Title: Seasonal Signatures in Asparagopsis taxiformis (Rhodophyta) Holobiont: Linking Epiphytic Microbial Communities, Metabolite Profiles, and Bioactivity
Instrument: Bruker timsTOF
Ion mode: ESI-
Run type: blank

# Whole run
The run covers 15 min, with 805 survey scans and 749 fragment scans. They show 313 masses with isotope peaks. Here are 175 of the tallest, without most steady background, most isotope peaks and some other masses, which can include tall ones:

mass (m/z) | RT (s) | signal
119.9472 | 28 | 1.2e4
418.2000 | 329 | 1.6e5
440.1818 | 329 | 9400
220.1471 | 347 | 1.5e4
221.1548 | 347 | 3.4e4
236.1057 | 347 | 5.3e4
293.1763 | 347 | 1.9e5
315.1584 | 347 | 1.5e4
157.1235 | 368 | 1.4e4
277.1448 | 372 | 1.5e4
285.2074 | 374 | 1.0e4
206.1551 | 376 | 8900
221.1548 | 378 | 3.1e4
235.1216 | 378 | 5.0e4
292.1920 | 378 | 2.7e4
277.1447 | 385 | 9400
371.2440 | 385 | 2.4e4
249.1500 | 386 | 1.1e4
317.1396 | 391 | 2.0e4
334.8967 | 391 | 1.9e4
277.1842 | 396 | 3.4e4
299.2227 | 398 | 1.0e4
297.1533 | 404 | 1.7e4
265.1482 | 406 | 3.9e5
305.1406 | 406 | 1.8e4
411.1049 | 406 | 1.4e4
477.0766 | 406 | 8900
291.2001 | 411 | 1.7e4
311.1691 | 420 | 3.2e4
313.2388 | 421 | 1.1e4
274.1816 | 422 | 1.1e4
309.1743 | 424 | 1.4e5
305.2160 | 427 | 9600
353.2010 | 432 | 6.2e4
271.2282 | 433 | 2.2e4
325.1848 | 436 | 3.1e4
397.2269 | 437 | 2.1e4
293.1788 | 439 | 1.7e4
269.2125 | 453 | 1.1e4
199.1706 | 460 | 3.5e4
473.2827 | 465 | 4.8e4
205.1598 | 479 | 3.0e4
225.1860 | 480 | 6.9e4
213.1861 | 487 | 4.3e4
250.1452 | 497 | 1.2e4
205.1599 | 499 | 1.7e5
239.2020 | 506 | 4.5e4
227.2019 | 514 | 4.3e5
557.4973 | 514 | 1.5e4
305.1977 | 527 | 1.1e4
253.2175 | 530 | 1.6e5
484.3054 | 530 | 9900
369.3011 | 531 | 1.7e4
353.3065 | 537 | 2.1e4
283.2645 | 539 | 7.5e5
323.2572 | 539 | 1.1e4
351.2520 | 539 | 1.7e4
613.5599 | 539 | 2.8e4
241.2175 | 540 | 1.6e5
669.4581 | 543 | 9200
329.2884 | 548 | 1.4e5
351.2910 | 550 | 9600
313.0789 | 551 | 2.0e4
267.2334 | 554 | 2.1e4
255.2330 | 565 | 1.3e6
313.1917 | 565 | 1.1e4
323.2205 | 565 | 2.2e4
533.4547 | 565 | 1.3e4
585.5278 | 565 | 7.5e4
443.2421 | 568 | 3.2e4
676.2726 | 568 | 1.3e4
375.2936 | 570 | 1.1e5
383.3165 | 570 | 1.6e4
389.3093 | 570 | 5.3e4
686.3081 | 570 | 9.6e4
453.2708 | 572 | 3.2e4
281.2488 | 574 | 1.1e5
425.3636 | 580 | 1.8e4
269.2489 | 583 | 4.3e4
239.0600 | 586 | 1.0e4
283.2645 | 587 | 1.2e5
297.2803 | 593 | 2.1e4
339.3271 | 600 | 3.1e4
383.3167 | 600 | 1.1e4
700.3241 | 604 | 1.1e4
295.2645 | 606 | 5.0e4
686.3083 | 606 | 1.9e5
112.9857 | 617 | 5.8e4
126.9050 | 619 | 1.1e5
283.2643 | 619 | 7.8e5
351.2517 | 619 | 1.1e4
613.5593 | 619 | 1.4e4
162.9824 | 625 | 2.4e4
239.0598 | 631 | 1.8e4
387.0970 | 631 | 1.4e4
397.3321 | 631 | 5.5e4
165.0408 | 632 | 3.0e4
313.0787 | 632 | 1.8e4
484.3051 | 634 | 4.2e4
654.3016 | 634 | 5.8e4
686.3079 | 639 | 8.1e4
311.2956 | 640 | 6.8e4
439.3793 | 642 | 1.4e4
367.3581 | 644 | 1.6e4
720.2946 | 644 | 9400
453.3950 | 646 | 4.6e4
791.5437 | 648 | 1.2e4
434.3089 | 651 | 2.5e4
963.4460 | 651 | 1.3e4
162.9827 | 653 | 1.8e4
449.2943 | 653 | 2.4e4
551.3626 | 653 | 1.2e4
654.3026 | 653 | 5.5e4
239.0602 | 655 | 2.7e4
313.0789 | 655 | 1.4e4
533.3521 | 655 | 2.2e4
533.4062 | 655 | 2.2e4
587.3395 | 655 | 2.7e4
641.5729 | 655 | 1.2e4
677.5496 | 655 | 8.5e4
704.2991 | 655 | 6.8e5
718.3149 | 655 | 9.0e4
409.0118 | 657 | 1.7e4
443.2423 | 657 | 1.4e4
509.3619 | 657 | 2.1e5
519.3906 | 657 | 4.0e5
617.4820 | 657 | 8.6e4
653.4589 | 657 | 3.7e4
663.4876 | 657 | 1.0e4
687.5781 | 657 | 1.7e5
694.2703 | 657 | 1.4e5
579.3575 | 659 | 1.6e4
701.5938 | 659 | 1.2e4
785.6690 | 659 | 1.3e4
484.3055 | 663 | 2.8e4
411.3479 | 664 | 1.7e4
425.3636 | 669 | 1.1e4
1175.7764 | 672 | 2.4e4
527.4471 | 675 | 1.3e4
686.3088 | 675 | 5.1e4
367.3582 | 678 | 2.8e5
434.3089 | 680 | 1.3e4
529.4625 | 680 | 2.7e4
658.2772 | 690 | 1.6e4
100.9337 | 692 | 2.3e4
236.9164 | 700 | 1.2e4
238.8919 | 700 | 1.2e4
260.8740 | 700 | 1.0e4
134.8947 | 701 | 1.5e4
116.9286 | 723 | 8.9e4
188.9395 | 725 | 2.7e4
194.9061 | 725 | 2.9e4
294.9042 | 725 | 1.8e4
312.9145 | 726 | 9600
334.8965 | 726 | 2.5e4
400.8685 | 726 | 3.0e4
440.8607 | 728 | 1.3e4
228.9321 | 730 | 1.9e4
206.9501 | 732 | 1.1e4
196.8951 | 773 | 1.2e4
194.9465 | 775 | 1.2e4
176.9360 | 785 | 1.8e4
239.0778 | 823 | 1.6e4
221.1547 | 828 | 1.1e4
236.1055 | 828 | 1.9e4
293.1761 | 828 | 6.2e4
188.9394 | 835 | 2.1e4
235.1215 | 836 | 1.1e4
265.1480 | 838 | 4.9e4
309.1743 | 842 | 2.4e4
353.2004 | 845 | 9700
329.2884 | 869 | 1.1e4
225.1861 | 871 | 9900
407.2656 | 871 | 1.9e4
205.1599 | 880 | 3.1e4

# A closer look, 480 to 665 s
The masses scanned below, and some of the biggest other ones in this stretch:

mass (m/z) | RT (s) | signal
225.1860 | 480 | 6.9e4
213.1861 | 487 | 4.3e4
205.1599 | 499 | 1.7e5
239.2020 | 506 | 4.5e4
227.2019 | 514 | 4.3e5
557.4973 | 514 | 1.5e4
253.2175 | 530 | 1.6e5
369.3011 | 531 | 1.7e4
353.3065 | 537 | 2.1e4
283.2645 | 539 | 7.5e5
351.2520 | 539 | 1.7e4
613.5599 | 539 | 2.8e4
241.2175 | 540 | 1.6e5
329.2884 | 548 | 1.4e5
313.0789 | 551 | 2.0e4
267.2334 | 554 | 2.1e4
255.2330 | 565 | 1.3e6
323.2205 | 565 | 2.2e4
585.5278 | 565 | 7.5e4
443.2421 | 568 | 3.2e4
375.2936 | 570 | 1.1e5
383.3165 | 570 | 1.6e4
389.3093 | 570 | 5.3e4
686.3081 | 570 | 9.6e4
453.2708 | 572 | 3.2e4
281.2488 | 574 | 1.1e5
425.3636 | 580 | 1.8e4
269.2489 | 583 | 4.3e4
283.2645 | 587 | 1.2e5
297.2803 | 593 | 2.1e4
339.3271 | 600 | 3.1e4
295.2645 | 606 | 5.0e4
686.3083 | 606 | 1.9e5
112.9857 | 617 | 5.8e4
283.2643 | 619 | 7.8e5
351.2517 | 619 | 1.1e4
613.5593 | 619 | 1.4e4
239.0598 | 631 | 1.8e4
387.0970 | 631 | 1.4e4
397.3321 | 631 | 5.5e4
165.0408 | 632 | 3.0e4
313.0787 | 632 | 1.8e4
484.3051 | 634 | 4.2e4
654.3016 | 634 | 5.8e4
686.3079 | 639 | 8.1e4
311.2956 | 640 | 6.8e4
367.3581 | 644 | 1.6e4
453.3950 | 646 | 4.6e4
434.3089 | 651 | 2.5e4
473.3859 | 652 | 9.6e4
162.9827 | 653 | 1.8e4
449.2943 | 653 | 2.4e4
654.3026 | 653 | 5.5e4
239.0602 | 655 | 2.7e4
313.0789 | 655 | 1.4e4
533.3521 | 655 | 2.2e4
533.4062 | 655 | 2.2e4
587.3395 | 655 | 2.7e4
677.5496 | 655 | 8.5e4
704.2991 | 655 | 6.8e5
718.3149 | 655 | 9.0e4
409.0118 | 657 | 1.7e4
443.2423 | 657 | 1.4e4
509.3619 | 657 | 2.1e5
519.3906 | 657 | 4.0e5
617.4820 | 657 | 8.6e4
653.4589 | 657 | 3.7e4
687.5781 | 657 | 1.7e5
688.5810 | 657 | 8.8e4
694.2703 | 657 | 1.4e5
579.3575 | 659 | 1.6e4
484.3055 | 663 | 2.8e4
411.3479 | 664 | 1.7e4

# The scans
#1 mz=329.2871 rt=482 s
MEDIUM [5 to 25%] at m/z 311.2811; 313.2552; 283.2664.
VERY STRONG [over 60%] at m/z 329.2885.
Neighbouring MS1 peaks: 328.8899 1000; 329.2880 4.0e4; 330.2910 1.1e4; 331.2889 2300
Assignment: Tentative composition C20H39O3-. What was isolated is the M+2 isotope of that ion.

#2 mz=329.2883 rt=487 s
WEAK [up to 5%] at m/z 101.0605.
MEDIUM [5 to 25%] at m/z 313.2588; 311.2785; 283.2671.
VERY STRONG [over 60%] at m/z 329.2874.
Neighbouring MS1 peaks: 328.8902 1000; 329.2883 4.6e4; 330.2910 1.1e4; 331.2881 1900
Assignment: Tentative composition C20H39O3-. What was isolated is the M+2 isotope of that ion.

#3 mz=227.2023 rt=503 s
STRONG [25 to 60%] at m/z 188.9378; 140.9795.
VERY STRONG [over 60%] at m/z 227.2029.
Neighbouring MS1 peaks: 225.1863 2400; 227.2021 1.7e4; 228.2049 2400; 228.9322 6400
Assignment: Tentative composition C14H27O2-. A better scan would help confirm this.

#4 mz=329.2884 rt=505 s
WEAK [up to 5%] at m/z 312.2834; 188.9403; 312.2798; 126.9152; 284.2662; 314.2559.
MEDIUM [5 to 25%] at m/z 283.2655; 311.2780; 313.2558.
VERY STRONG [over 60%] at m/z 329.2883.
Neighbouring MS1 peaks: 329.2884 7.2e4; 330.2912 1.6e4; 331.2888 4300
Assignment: Tentative composition C20H41OS-. A better scan would help confirm this.

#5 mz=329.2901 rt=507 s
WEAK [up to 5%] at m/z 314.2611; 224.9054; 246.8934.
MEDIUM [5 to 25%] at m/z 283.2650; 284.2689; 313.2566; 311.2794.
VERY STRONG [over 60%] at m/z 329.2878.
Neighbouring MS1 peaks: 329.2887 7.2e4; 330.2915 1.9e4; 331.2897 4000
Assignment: Tentative composition C20H41OS-. A better scan would help confirm this.

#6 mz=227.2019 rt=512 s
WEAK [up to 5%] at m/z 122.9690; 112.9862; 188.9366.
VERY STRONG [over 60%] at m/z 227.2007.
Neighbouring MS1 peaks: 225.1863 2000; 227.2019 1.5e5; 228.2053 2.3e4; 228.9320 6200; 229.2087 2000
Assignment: Ion formula C14H27O2-; adduct and structure open.

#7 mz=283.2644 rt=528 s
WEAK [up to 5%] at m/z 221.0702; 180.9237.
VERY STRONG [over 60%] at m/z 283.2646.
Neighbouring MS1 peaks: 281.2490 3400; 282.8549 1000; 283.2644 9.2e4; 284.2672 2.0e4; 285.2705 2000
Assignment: Ion formula C18H35O2-; adduct and structure open. A better scan would help confirm this.

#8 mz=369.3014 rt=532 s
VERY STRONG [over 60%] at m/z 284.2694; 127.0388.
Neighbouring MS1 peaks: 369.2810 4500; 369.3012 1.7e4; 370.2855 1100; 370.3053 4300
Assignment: Tentative composition C22H41O4-. Another ion of the same compound would help confirm this.

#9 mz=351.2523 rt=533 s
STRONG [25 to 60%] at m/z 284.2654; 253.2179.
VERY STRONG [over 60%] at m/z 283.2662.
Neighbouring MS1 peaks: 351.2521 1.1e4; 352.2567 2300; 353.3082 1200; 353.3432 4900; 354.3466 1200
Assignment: Ion formula C19H36NaO4-; adduct and structure open. Another ion of the same compound would help confirm this.

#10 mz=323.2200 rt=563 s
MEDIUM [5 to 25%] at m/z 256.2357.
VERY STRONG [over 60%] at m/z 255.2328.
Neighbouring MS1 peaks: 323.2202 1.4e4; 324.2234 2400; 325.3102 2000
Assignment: Ion formula C17H32NaO4-; adduct and structure open. Another ion of the same compound would help confirm this. Confidence 0.90.
Assigned peaks:
  m/z 255.2328 C16H31O2-

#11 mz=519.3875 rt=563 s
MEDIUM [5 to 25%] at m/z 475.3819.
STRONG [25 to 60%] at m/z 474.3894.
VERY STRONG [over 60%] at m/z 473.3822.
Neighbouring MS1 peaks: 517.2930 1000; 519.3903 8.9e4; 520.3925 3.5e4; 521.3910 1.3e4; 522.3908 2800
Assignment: Tentative composition C32H55O3S-. A better scan would help confirm this. Confidence 0.77.
Assigned peaks:
  m/z 473.3822 C31H53OS-
  m/z 474.3894 C31H54OS-•

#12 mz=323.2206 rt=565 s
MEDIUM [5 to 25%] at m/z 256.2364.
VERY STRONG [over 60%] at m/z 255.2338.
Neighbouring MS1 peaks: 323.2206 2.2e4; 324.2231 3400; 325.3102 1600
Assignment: Ion formula C17H32NaO4-; adduct and structure open. Another ion of the same compound would help confirm this. Confidence 0.94.
Assigned peaks:
  m/z 255.2338 C16H31O2-

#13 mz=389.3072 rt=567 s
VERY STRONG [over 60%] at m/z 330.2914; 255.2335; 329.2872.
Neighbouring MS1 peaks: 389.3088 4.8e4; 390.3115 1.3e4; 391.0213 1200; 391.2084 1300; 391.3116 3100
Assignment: Ion formula C25H41O3-; adduct and structure open. A better scan would help confirm this.

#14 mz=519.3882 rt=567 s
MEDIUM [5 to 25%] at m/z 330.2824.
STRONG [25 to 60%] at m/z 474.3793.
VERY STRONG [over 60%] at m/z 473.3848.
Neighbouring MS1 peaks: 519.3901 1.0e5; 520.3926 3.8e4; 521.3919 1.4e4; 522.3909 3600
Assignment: Ion formula C28H55O8-; adduct and structure open. A better scan would help confirm this. Confidence 0.91.
Assigned peaks:
  m/z 473.3848 C27H53O6-

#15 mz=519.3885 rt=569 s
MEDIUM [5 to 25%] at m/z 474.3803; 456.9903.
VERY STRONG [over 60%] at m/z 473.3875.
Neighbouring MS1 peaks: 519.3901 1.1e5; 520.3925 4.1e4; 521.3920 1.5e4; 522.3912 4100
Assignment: Ion formula C28H55O8-; adduct and structure open. A better scan would help confirm this.

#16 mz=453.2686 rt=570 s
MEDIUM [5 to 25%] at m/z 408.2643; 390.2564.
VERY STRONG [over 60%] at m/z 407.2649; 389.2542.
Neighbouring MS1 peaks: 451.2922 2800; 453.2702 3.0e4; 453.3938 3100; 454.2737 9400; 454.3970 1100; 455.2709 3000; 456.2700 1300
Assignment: Tentative composition C25H41O5S-. Another ion of the same compound would help confirm this.

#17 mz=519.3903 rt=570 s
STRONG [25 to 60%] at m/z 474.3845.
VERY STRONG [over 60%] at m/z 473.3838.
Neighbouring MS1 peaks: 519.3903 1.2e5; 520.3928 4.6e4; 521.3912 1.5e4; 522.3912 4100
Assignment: Tentative composition C28H55O8-. Confidence 0.72.
Assigned peaks:
  m/z 473.3838 C27H53O6-

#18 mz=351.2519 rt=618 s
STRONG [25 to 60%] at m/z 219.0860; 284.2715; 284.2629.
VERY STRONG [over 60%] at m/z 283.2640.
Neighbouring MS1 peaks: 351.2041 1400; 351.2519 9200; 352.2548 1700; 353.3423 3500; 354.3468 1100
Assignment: Ion C19H36NaO4-, likely [M-H+HCOONa]- of C18H36O2; structure open. Another ion of the same compound would help confirm this. Confidence 0.71.
Assigned peaks:
  m/z 283.2640 C18H35O2-

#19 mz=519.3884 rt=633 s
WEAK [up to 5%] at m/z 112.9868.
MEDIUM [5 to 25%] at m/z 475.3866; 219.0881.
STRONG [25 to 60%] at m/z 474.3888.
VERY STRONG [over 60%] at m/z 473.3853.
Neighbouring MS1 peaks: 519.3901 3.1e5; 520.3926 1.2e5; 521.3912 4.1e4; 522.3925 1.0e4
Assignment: Ion formula C28H55O8-; adduct and structure open. A better scan would help confirm this. Confidence 0.95.
Assigned peaks:
  m/z 219.0881 C9H15O6-
  m/z 473.3853 C27H53O6-

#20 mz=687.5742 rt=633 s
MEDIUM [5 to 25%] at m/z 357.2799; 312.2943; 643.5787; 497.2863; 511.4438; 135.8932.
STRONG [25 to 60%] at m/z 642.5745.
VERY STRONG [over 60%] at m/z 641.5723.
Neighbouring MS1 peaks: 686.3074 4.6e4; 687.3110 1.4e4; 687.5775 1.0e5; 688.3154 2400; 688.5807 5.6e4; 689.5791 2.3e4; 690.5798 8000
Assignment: Likely inorganic or metal-containing ion. Confidence 0.80.

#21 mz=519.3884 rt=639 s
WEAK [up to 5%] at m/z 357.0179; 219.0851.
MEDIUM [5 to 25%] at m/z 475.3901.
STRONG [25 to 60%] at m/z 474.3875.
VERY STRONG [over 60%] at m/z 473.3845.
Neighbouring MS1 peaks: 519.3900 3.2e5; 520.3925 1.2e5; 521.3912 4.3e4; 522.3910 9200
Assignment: Tentative composition C28H55O8-. A better scan would help confirm this. Confidence 0.84.
Assigned peaks:
  m/z 473.3845 C27H53O6-

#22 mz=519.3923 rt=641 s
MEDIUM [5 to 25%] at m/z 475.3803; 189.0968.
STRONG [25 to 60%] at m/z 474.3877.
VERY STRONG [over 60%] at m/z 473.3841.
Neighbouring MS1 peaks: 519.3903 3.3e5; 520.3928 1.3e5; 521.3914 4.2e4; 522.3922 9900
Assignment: Tentative composition C28H55O8-. A better scan would help confirm this. Confidence 0.84.
Assigned peaks:
  m/z 473.3841 C27H53O6-

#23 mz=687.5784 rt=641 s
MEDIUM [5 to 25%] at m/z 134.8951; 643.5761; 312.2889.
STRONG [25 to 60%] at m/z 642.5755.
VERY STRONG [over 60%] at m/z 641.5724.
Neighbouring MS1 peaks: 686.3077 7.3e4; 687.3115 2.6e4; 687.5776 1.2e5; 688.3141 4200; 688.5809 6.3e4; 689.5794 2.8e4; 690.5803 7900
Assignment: Likely inorganic or metal-containing ion. Confidence 0.80.

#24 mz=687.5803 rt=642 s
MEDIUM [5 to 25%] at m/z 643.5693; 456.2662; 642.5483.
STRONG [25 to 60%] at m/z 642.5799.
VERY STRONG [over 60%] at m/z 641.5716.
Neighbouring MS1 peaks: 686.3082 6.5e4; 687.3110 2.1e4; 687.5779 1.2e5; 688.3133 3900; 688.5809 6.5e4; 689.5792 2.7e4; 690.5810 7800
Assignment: Likely inorganic or metal-containing ion. Confidence 0.80.

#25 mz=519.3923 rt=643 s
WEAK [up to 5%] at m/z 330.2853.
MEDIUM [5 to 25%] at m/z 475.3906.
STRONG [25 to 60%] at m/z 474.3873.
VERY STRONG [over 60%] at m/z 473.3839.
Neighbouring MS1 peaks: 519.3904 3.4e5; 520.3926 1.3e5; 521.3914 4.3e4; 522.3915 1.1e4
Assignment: Tentative composition C28H55O8-. A better scan would help confirm this. Confidence 0.84.
Assigned peaks:
  m/z 473.3839 C27H53O6-

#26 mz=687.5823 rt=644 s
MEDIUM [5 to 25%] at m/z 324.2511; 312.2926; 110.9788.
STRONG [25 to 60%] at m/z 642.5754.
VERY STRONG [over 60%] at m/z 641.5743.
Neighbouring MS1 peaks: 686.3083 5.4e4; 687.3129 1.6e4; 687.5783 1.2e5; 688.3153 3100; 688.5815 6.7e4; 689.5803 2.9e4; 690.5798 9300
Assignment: Likely inorganic or metal-containing ion. A better scan would help confirm this. Confidence 0.77.

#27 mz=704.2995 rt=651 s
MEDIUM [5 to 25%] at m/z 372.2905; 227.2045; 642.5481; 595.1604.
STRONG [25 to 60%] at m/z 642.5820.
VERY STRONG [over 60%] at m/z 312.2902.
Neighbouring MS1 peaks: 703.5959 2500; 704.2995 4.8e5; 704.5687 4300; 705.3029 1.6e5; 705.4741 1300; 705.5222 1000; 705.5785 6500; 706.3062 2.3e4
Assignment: Formula candidates: C28H50NO19-, score 0.16. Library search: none.

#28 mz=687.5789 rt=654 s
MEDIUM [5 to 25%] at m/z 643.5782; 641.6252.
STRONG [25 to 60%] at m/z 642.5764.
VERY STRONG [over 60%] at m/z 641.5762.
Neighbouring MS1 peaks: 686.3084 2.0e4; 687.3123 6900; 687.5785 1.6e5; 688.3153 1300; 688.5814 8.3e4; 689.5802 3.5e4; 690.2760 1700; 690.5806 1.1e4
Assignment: Likely inorganic or metal-containing ion. Confidence 0.80.

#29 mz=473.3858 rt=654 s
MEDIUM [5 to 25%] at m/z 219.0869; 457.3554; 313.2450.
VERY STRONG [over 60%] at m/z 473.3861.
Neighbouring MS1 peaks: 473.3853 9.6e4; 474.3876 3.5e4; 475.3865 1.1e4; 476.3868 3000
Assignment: Tentative composition C27H53O6-. Another ion of the same compound would help confirm this. Confidence 0.70.
Assigned peaks:
  m/z 219.0869 C9H15O6-
  m/z 457.3554 C26H49O6-
  m/z 473.3861 C27H53O6- (precursor)

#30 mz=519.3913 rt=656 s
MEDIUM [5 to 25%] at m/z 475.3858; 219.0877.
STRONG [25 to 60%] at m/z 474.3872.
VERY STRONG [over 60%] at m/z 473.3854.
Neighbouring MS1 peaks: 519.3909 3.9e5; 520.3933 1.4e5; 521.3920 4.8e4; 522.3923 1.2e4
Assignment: Tentative composition C28H55O8-. Confidence 0.72.
Assigned peaks:
  m/z 219.0877 C9H15O6-
  m/z 473.3854 C27H53O6-

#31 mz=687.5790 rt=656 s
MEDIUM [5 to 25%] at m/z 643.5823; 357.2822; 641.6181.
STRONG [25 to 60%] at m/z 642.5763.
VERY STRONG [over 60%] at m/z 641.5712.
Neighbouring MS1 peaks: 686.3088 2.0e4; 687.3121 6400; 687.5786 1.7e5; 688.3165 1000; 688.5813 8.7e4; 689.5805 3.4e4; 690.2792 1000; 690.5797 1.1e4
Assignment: Likely inorganic or metal-containing ion. Confidence 0.80.

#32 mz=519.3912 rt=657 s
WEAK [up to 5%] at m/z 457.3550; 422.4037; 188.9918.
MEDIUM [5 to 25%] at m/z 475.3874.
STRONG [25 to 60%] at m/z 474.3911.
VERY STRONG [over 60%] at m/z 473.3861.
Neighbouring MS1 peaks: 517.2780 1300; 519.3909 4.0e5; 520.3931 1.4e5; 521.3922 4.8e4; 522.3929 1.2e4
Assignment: Tentative composition C28H55O8-. Confidence 0.72.
Assigned peaks:
  m/z 457.3550 C26H49O6-
  m/z 473.3861 C27H53O6-

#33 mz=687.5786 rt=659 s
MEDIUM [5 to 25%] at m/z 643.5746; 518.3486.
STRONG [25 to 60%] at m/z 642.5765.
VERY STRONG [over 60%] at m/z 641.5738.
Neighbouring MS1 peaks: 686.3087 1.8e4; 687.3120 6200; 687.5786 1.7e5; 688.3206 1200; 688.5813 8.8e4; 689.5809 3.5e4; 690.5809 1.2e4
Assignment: Likely inorganic or metal-containing ion. Confidence 0.80.

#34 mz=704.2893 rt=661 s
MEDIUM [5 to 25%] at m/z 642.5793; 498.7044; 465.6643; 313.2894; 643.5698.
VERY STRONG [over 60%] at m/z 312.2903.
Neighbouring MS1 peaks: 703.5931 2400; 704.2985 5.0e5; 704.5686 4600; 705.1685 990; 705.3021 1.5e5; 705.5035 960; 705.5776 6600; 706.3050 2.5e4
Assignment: Formula candidates: C42H42NO9-, score 0.10. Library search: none.

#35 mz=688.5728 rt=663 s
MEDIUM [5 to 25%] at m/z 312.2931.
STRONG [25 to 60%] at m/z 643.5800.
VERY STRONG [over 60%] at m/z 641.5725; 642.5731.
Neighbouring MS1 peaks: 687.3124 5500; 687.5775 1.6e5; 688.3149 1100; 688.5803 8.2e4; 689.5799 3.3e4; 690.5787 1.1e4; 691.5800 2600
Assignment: Likely inorganic or metal-containing ion. Confidence 0.80.

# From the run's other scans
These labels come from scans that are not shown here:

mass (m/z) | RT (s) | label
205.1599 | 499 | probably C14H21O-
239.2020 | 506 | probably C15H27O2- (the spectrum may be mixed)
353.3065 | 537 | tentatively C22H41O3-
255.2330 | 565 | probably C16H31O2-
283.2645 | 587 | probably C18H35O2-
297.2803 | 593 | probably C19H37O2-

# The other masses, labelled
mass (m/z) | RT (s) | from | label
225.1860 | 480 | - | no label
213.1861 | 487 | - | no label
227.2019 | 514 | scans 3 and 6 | tentatively C14H27O2-
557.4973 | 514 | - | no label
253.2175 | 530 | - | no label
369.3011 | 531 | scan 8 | tentatively C22H41O4-
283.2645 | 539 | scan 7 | probably C18H35O2-
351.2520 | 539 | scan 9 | probably C19H36NaO4-
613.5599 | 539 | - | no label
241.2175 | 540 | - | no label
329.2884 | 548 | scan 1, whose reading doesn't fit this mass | no label
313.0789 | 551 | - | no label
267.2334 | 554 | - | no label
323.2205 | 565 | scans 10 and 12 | probably C17H32NaO4-
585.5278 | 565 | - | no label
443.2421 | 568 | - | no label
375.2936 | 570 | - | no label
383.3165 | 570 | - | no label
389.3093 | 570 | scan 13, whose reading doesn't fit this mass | no label
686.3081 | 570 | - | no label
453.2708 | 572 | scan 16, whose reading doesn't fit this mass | no label
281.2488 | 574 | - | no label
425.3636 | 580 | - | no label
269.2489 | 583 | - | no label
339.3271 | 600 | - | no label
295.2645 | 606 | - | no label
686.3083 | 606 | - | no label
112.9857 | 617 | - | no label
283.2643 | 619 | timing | probably [M-H]- of the molecule that gives 351.2517 (C18H36O2)
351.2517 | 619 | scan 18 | probably C18H36O2 [M-H+HCOONa]-
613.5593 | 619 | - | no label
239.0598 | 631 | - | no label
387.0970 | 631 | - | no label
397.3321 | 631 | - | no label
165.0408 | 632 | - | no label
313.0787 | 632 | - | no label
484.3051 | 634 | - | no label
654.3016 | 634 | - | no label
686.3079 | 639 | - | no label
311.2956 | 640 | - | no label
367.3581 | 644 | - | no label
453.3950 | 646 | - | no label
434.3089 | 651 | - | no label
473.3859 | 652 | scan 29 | tentatively C27H53O6-
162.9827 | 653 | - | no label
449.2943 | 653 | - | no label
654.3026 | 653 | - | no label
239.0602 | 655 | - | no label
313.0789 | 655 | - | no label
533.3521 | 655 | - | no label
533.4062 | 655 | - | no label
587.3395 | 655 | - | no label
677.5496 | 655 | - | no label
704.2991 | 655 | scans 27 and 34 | no label
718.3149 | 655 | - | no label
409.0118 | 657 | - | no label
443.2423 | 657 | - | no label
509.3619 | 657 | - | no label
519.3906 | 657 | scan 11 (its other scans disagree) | tentatively C32H55O3S-
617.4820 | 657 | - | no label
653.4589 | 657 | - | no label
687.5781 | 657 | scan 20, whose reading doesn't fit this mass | no label
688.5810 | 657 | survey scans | probably an isotope peak of 687.5781
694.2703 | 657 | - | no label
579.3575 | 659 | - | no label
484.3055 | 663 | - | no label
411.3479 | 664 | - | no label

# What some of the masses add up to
- At 619 s, 2 masses probably come from one molecule, C18H36O2: 351.2517 [M-H+HCOONa]- and 283.2643 [M-H]-.